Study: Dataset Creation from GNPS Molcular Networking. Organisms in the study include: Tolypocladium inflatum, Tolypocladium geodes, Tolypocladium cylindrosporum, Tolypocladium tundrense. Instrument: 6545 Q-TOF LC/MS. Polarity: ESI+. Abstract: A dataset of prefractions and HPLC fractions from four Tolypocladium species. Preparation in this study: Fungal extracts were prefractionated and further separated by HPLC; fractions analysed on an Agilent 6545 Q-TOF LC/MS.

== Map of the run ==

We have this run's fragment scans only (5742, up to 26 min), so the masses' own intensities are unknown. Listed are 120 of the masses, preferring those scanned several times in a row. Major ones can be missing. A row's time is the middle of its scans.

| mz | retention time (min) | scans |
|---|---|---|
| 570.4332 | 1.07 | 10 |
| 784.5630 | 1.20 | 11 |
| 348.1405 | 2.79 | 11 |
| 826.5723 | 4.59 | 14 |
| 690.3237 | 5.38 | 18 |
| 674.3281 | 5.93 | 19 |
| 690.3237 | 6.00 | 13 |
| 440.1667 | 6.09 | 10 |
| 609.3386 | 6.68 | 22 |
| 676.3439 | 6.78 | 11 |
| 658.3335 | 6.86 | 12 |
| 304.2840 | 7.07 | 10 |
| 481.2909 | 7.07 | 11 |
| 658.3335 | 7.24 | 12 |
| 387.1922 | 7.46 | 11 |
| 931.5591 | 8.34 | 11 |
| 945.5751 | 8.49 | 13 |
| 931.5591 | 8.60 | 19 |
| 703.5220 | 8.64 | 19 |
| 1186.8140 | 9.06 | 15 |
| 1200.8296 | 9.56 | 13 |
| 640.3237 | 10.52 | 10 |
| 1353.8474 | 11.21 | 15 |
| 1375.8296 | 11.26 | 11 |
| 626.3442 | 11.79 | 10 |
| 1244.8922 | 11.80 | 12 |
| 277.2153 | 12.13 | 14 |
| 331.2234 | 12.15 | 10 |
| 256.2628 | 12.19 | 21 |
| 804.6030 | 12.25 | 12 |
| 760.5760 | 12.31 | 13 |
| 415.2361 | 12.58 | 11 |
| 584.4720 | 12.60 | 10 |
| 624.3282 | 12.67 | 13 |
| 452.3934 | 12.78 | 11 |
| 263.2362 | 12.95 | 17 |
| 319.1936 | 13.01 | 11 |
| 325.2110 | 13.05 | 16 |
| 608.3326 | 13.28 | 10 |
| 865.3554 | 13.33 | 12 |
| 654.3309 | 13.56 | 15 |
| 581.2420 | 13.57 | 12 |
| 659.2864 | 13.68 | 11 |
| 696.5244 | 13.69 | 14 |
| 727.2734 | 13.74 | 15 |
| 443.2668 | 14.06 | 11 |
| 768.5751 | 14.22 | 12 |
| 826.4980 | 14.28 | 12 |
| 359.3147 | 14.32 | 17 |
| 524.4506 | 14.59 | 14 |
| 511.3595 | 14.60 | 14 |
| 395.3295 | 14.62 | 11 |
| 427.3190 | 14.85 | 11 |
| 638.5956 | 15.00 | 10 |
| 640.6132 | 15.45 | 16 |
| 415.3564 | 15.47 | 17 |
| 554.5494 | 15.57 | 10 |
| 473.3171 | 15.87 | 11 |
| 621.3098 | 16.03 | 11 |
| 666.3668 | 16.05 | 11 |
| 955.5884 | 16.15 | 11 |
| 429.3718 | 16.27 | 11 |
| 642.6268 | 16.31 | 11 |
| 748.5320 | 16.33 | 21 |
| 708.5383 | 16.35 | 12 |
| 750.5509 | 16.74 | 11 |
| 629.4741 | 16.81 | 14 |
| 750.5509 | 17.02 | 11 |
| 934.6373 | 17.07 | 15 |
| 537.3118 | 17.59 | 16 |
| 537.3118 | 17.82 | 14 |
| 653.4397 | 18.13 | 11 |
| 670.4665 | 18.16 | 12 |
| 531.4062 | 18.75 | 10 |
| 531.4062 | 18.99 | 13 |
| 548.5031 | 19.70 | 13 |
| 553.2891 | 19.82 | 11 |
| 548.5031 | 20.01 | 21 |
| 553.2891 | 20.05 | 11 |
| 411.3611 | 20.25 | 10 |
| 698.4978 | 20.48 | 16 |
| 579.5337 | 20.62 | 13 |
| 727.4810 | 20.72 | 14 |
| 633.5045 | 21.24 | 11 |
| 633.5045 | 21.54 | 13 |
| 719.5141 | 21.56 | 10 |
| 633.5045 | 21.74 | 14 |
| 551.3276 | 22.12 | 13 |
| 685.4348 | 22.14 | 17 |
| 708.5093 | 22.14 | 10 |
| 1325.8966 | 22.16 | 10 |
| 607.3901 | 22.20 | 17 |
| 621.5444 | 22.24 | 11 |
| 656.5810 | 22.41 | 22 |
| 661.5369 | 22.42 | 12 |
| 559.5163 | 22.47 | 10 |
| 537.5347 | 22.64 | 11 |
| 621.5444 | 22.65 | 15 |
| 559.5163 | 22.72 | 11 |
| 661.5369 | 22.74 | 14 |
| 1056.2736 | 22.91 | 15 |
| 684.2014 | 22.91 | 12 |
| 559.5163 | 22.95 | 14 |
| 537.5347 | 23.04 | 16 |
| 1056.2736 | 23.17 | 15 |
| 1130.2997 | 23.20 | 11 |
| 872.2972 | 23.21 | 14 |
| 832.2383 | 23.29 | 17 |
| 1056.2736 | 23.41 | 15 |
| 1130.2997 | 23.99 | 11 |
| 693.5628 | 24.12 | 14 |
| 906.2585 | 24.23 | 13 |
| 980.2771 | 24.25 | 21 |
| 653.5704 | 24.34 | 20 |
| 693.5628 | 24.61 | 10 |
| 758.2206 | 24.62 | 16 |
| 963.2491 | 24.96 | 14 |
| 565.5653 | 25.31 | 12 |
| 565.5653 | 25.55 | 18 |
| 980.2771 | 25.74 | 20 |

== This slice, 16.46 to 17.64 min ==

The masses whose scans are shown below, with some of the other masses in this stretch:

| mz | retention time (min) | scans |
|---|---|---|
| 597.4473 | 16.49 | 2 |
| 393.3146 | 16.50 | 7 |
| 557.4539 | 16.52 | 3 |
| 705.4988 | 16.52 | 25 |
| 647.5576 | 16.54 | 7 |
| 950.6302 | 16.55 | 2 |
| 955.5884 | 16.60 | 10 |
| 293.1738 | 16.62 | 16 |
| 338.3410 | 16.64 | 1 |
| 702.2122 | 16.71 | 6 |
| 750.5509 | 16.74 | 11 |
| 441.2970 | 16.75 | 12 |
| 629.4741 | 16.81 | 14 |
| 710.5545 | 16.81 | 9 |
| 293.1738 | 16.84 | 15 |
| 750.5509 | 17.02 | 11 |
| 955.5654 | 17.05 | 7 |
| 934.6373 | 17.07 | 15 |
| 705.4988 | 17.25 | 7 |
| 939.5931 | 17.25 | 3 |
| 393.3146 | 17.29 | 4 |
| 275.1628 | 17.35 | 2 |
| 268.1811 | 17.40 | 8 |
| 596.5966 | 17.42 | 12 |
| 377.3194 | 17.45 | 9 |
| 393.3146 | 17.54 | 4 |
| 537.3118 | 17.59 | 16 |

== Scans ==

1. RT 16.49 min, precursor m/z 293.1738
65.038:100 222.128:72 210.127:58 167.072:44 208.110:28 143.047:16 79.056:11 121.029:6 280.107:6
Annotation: Ion formula probably C17H25O4+. A better scan would help confirm this.

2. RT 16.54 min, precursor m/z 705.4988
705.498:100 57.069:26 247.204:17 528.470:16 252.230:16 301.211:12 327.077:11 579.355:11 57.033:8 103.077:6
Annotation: Ion formula probably C45H70O4P+. A better scan would help confirm this. Confidence 0.71.
Candidates for C45H69O4P [M+H]+, with the chance of each:
- tris(4-nonylphenyl) phosphate, CCCCCCCCCc1ccc(OP(=O)(Oc2ccc(CCCCCCCCC)cc2)Oc2ccc(CCCCCCCCC)cc2)cc1: 0.05
- tris(2-nonylphenyl) phosphate, CCCCCCCCCc1ccccc1OP(=O)(Oc1ccccc1CCCCCCCCC)Oc1ccccc1CCCCCCCCC: 0.05
- not listed: 0.90
Peak assignments:
- 57.033 C3H5O+
- 57.069 C4H9+
- 247.204 C17H27O+
- 327.077 C18H16O4P+
- 528.470 C39H60+•
- 705.498 C45H70O4P+ (precursor)

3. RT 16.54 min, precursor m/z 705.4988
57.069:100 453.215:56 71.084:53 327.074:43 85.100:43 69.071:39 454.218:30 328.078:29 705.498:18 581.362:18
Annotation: Ion formula probably C45H70O4P+. A better scan would help confirm this.

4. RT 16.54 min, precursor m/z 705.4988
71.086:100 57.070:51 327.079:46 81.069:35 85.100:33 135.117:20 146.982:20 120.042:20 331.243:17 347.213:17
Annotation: Ion formula probably C45H70O4P+. A better scan would help confirm this. Confidence 0.71.
Candidates for C45H69O4P [M+H]+, with the chance of each:
- tris(4-nonylphenyl) phosphate, CCCCCCCCCc1ccc(OP(=O)(Oc2ccc(CCCCCCCCC)cc2)Oc2ccc(CCCCCCCCC)cc2)cc1: 0.05
- tris(2-nonylphenyl) phosphate, CCCCCCCCCc1ccccc1OP(=O)(Oc1ccccc1CCCCCCCCC)Oc1ccccc1CCCCCCCCC: 0.05
- not listed: 0.90
Peak assignments:
- 57.070 C4H9+
- 71.086 C5H11+
- 135.117 C10H15+
- 331.243 C25H31+

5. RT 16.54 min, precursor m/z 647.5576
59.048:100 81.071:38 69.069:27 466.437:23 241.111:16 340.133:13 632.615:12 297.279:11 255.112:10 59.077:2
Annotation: Small ions: 81.071 C6H9+, 69.069 C5H9+, 59.048 C3H7O+.

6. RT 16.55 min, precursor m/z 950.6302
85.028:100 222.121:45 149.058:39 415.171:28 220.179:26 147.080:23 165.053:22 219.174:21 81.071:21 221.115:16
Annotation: Small ions: 85.028 C4H5O2+, 81.071 C6H9+.

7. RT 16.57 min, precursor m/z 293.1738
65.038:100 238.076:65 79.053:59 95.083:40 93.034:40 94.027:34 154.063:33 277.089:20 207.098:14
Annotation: Ion formula probably C17H25O4+. Confidence 0.65.
Peak assignments:
- 65.038 C5H5+
- 93.034 C6H5O+
- 154.063 C8H10O3+•

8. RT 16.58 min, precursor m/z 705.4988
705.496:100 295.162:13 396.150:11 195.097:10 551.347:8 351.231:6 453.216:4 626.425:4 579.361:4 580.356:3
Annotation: Ion formula probably C45H70O4P+. A better scan would help confirm this. Confidence 0.71.
Candidates for C45H69O4P [M+H]+, with the chance of each:
- tris(4-nonylphenyl) phosphate, CCCCCCCCCc1ccc(OP(=O)(Oc2ccc(CCCCCCCCC)cc2)Oc2ccc(CCCCCCCCC)cc2)cc1: 0.05
- tris(2-nonylphenyl) phosphate, CCCCCCCCCc1ccccc1OP(=O)(Oc1ccccc1CCCCCCCCC)Oc1ccccc1CCCCCCCCC: 0.05
- not listed: 0.90
Peak assignments:
- 396.150 C23H25O4P+•
- 453.216 C27H34O4P+
- 579.361 C36H52O4P+
- 705.496 C45H70O4P+ (precursor)

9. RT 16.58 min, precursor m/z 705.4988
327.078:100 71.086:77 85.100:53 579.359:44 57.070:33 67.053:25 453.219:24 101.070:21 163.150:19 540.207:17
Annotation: Ion formula probably C45H70O4P+. Confidence 0.67.
Candidates for C45H69O4P [M+H]+, with the chance of each:
- tris(2-nonylphenyl) phosphate, CCCCCCCCCc1ccccc1OP(=O)(Oc1ccccc1CCCCCCCCC)Oc1ccccc1CCCCCCCCC: 0.09
- tris[2-(7-methyloctyl)phenyl] phosphate, CC(C)CCCCCCc1ccccc1OP(=O)(Oc1ccccc1CCCCCCC(C)C)Oc1ccccc1CCCCCCC(C)C: 0.07
- tris(4-nonylphenyl) phosphate, CCCCCCCCCc1ccc(OP(=O)(Oc2ccc(CCCCCCCCC)cc2)Oc2ccc(CCCCCCCCC)cc2)cc1: 0.07
- CCCCCCC(C)(C)c1ccc(OP(=O)(Oc2ccc(C(C)(C)CCCCCC)cc2)Oc2ccc(C(C)(C)CCCCCC)cc2)cc1 (in silico): 0.04
- not listed: 0.73
Peak assignments:
- 57.070 C4H9+
- 67.053 C5H7+
- 71.086 C5H11+
- 453.219 C27H34O4P+
- 579.359 C36H52O4P+

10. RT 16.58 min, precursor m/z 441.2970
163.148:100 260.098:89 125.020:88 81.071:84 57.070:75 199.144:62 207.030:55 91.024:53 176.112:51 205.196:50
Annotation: Tentatively Diisononyl phthalate, CC(C)CCCCCCOC(=O)c1ccccc1C(=O)OCCCCCCC(C)C or a related isomer (C26H42O4, [M+Na]+). Confidence 0.57. Class: Benzene and substituted derivatives. This ion alone may not settle the call.
Peak assignments:
- 57.070 C4H9+
- 81.071 C6H9+
- 163.148 C12H19+
- 205.196 C15H25+

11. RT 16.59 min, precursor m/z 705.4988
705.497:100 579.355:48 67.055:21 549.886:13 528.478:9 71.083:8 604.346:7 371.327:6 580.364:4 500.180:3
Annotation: Ion formula probably C45H70O4P+. A better scan would help confirm this.

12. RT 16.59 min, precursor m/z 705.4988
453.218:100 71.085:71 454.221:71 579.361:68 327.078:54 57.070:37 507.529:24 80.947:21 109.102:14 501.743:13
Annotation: Ion formula probably C45H70O4P+. Confidence 0.72.
Candidates for C45H69O4P [M+H]+, with the chance of each:
- tris(4-nonylphenyl) phosphate, CCCCCCCCCc1ccc(OP(=O)(Oc2ccc(CCCCCCCCC)cc2)Oc2ccc(CCCCCCCCC)cc2)cc1: 0.09
- tris(2-nonylphenyl) phosphate, CCCCCCCCCc1ccccc1OP(=O)(Oc1ccccc1CCCCCCCCC)Oc1ccccc1CCCCCCCCC: 0.08
- tris[2-(7-methyloctyl)phenyl] phosphate, CC(C)CCCCCCc1ccccc1OP(=O)(Oc1ccccc1CCCCCCC(C)C)Oc1ccccc1CCCCCCC(C)C: 0.04
- not listed: 0.79
Peak assignments:
- 57.070 C4H9+
- 71.085 C5H11+
- 109.102 C8H13+
- 453.218 C27H34O4P+
- 579.361 C36H52O4P+

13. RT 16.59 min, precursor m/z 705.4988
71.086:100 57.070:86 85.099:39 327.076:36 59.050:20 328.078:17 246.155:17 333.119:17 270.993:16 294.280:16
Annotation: Ion formula probably C45H70O4P+. A better scan would help confirm this. Confidence 0.71.
Candidates for C45H69O4P [M+H]+, with the chance of each:
- tris(4-nonylphenyl) phosphate, CCCCCCCCCc1ccc(OP(=O)(Oc2ccc(CCCCCCCCC)cc2)Oc2ccc(CCCCCCCCC)cc2)cc1: 0.05
- tris(2-nonylphenyl) phosphate, CCCCCCCCCc1ccccc1OP(=O)(Oc1ccccc1CCCCCCCCC)Oc1ccccc1CCCCCCCCC: 0.05
- not listed: 0.90
Peak assignments:
- 57.070 C4H9+
- 59.050 C3H7O+
- 71.086 C5H11+
- 327.076 C18H16O4P+

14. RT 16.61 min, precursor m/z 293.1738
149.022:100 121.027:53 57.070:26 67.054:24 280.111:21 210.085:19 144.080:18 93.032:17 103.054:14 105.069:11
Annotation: C17H25O4+; most likely C17H24O4 as [M+H]+. No structure assigned.

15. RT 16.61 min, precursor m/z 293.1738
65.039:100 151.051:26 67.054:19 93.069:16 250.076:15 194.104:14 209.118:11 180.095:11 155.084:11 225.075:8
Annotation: Ion formula probably C17H25O4+. Confidence 0.68.
Peak assignments:
- 65.039 C5H5+
- 67.054 C5H7+
- 209.118 C12H17O3+

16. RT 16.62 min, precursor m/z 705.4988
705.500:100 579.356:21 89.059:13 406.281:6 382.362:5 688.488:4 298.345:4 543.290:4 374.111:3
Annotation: Ion formula probably C45H70O4P+. A better scan would help confirm this.

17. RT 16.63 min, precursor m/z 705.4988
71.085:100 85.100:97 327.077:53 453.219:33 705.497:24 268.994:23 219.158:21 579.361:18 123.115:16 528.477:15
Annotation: Ion formula probably C45H70O4P+. Confidence 0.68.
Candidates for C45H69O4P [M+H]+, with the chance of each:
- tris(4-nonylphenyl) phosphate, CCCCCCCCCc1ccc(OP(=O)(Oc2ccc(CCCCCCCCC)cc2)Oc2ccc(CCCCCCCCC)cc2)cc1: 0.06
- tris(2-nonylphenyl) phosphate, CCCCCCCCCc1ccccc1OP(=O)(Oc1ccccc1CCCCCCCCC)Oc1ccccc1CCCCCCCCC: 0.06
- not listed: 0.88
Peak assignments:
- 71.085 C5H11+
- 85.100 C6H13+
- 327.077 C18H16O4P+
- 453.219 C27H34O4P+
- 579.361 C36H52O4P+
- 705.497 C45H70O4P+ (precursor)

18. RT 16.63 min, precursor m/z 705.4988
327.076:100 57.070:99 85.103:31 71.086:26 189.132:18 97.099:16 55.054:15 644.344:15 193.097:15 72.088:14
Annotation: Ion formula probably C45H70O4P+. A better scan would help confirm this. Confidence 0.71.
Candidates for C45H69O4P [M+H]+, with the chance of each:
- tris(4-nonylphenyl) phosphate, CCCCCCCCCc1ccc(OP(=O)(Oc2ccc(CCCCCCCCC)cc2)Oc2ccc(CCCCCCCCC)cc2)cc1: 0.05
- tris(2-nonylphenyl) phosphate, CCCCCCCCCc1ccccc1OP(=O)(Oc1ccccc1CCCCCCCCC)Oc1ccccc1CCCCCCCCC: 0.05
- not listed: 0.90
Peak assignments:
- 55.054 C4H7+
- 57.070 C4H9+
- 71.086 C5H11+
- 327.076 C18H16O4P+

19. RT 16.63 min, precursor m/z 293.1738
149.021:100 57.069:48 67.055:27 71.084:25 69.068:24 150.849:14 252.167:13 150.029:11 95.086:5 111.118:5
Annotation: Composition C17H25O4+; not identified further. A better scan would help confirm this. Much of the strong signal is not assigned to this ion.

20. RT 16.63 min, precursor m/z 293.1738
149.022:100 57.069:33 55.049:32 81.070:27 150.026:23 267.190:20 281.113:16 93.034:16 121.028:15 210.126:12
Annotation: C17H25O4+; most likely C17H24O4 as [M+H]+. No structure assigned. Confidence 0.89. Class: Benzene and substituted derivatives.
Candidates for C17H24O4 [M+H]+, with the chance of each:
- 2-nonoxycarbonylbenzoic acid, CCCCCCCCCOC(=O)c1ccccc1C(=O)O: 0.11
- monoisononyl phthalate, CC(C)CCCCCCOC(=O)c1ccccc1C(=O)O: 0.09
- 2-(2-methyloctoxycarbonyl)benzoic acid, CCCCCCC(C)COC(=O)c1ccccc1C(=O)O: 0.03
- not listed: 0.77
Peak assignments:
- 57.069 C4H9+
- 81.070 C6H9+
- 93.034 C6H5O+
- 121.028 C7H5O2+
- 149.022 C8H5O3+
- 210.126 C12H18O3+•

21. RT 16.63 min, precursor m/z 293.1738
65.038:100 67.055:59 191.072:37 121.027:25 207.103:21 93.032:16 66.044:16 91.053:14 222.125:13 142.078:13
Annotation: C17H25O4+; most likely C17H24O4 as [M+H]+. No structure assigned. Confidence 0.88. Class: Benzene and substituted derivatives. A better scan would help confirm this.
Peak assignments:
- 65.038 C5H5+
- 67.055 C5H7+
- 91.053 C7H7+
- 142.078 C11H10+•
- 222.125 C13H18O3+•

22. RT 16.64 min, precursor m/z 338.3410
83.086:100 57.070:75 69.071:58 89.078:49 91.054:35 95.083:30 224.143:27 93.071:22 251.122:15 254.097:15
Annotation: Ion formula probably C22H44NO+. Confidence 0.72.
Peak assignments:
- 57.070 C4H9+
- 69.071 C5H9+
- 83.086 C6H11+
- 91.054 C7H7+
- 93.071 C7H9+

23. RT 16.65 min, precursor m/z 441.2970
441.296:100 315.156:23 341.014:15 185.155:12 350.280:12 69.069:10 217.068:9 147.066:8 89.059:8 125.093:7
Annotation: Ion formula probably C26H42NaO4+. A better scan would help confirm this.

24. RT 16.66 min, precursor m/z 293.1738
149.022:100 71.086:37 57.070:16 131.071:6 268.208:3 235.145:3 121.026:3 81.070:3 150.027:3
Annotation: C17H25O4+; most likely C17H24O4 as [M+H]+. No structure assigned. Confidence 0.98. Class: Benzene and substituted derivatives.
Candidates for C17H24O4 [M+H]+, with the chance of each:
- monoisononyl phthalate, CC(C)CCCCCCOC(=O)c1ccccc1C(=O)O: 0.18
- 2-nonoxycarbonylbenzoic acid, CCCCCCCCCOC(=O)c1ccccc1C(=O)O: 0.17
- not listed: 0.65
Peak assignments:
- 57.070 C4H9+
- 71.086 C5H11+
- 149.022 C8H5O3+

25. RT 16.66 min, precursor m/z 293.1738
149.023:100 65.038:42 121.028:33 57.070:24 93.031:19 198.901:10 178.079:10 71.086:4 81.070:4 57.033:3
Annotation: C17H25O4+; most likely C17H24O4 as [M+H]+. No structure assigned. Confidence 0.99. Class: Benzene and substituted derivatives.
Candidates for C17H24O4 [M+H]+, with the chance of each:
- monoisononyl phthalate, CC(C)CCCCCCOC(=O)c1ccccc1C(=O)O: 0.12
- 2-nonoxycarbonylbenzoic acid, CCCCCCCCCOC(=O)c1ccccc1C(=O)O: 0.08
- not listed: 0.80
Peak assignments:
- 57.070 C4H9+
- 65.038 C5H5+
- 71.086 C5H11+
- 121.028 C7H5O2+
- 149.023 C8H5O3+

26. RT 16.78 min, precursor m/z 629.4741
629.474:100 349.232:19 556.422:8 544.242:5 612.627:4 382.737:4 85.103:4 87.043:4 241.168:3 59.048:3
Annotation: Small ions: 87.043 C4H7O2+, 59.048 C3H7O+.

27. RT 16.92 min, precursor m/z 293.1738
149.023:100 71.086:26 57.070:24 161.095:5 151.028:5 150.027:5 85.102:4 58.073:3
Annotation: C17H25O4+; most likely C17H24O4 as [M+H]+. No structure assigned. Confidence 0.97. Class: Benzene and substituted derivatives.
Candidates for C17H24O4 [M+H]+, with the chance of each:
- monoisononyl phthalate, CC(C)CCCCCCOC(=O)c1ccccc1C(=O)O: 0.11
- 2-nonoxycarbonylbenzoic acid, CCCCCCCCCOC(=O)c1ccccc1C(=O)O: 0.09
- not listed: 0.80
Peak assignments:
- 57.070 C4H9+
- 71.086 C5H11+
- 85.102 C6H13+
- 149.023 C8H5O3+
- 161.095 C11H13O+

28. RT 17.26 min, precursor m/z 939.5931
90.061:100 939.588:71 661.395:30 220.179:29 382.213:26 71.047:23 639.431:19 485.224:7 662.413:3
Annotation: Ion formula probably C56H84NaO10+. This ion alone may not settle the call.

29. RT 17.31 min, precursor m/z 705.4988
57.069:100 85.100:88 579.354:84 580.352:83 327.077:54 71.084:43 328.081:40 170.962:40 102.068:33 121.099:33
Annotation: Ion formula probably C45H70O4P+.

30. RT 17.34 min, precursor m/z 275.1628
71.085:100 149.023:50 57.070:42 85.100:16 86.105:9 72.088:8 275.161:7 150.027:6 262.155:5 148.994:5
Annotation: Composition C17H23O3+; not identified further. Confidence 1.00. Class: Benzene and substituted derivatives.
Candidates for C17H24O4 [M+H-H2O]+, with the chance of each:
- monoisononyl phthalate, CC(C)CCCCCCOC(=O)c1ccccc1C(=O)O: 0.22
- 2-(3,5,5-trimethylhexoxycarbonyl)benzoic acid, CC(CCOC(=O)c1ccccc1C(=O)O)CC(C)(C)C: 0.05
- not listed: 0.73
Peak assignments:
- 57.070 C4H9+
- 71.085 C5H11+
- 85.100 C6H13+
- 149.023 C8H5O3+
- 275.161 C17H23O3+ (precursor)

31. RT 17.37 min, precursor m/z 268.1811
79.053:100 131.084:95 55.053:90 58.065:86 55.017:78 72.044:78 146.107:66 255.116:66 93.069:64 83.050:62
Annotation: Small ions: 93.069 C7H9+, 58.065 C3H8N+, 55.053 C4H7+, 55.017 C3H3O+.

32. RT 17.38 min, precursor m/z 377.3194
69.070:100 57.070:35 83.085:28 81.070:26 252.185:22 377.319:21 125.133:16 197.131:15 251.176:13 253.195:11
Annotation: Composition C28H41+; not identified further. Confidence 1.00. Class: Steroids and steroid derivatives.
Peak assignments:
- 57.070 C4H9+
- 69.070 C5H9+
- 81.070 C6H9+
- 83.085 C6H11+
- 125.133 C9H17+
- 197.131 C15H17+
- 253.195 C19H25+
- 377.319 C28H41+ (precursor)

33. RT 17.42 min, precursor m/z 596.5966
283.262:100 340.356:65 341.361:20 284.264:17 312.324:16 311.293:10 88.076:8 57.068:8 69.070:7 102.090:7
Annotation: Ion formula probably C38H78NO3+. Confidence 0.59.
Peak assignments:
- 69.070 C5H9+
- 88.076 C4H10NO+
- 283.262 C18H35O2+
- 311.293 C20H39O2+
- 312.324 C20H42NO+
- 340.356 C22H46NO+

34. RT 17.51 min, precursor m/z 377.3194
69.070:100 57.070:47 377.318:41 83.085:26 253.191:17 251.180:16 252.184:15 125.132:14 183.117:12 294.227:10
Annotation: Composition C28H41+; not identified further. Confidence 1.00. Class: Steroids and steroid derivatives.
Peak assignments:
- 57.070 C4H9+
- 69.070 C5H9+
- 83.085 C6H11+
- 125.132 C9H17+
- 183.117 C14H15+
- 251.180 C19H23+
- 377.318 C28H41+ (precursor)

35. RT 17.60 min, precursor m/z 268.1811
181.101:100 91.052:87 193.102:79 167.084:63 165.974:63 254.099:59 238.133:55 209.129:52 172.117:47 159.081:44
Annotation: Unknown.

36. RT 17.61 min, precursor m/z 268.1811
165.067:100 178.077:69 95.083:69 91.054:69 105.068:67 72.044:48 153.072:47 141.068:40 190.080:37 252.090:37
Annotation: Small ions: 91.054 C7H7+.

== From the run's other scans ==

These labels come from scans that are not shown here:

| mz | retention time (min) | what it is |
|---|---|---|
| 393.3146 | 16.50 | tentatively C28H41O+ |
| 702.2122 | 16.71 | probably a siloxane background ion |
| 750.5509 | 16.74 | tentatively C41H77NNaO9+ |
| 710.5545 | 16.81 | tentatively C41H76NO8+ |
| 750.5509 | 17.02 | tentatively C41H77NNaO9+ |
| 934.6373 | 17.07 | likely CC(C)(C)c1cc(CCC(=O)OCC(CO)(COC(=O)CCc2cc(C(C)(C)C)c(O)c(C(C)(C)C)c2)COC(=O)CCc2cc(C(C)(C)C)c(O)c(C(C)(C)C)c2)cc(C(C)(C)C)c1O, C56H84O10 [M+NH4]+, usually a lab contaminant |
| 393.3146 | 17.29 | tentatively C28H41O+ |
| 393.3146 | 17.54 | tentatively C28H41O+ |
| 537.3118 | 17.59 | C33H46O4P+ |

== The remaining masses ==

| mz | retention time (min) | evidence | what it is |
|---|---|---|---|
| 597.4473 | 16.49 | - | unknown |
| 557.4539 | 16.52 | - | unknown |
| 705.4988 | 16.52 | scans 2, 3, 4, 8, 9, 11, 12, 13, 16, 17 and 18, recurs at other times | tentatively C45H70O4P+ (perhaps background, or a peak's tail) |
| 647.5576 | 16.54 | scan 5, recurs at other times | unknown (perhaps background, or a peak's tail) |
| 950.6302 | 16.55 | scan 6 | unknown |
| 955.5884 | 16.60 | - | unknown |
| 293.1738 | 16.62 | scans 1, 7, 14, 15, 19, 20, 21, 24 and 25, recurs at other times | probably C17H24O4 [M+H]+ (perhaps background, or a peak's tail) |
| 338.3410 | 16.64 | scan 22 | tentatively C22H44NO+ |
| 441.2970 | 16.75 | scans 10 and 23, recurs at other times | tentatively Diisononyl phthalate or an isomer, C26H42O4 [M+Na]+, usually a lab contaminant (perhaps background, or a peak's tail) |
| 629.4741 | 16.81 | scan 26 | unknown |
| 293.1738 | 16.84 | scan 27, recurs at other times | probably C17H24O4 [M+H]+ (perhaps background, or a peak's tail) |
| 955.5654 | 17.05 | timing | probably [M+K]+ of the molecule that gives 934.6373 (C56H84O10), usually a lab contaminant |
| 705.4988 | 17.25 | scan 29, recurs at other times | tentatively C45H70O4P+ (perhaps background, or a peak's tail) |
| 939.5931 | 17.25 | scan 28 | tentatively C56H84NaO10+ |
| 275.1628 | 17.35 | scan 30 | C17H23O3+ |
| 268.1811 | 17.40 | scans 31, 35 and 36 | unknown |
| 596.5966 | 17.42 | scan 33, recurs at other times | tentatively C38H78NO3+ (perhaps background, or a peak's tail) |
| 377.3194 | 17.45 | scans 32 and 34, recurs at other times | C28H41+ (perhaps background, or a peak's tail) |

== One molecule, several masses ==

- At 17.07 min, 2 masses probably come from one molecule, likely CC(C)(C)c1cc(CCC(=O)OCC(CO)(COC(=O)CCc2cc(C(C)(C)C)c(O)c(C(C)(C)C)c2)COC(=O)CCc2cc(C(C)(C)C)c(O)c(C(C)(C)C)c2)cc(C(C)(C)C)c1O (C56H84O10), usually a lab contaminant: 934.6373 [M+NH4]+ and 955.5654 [M+K]+.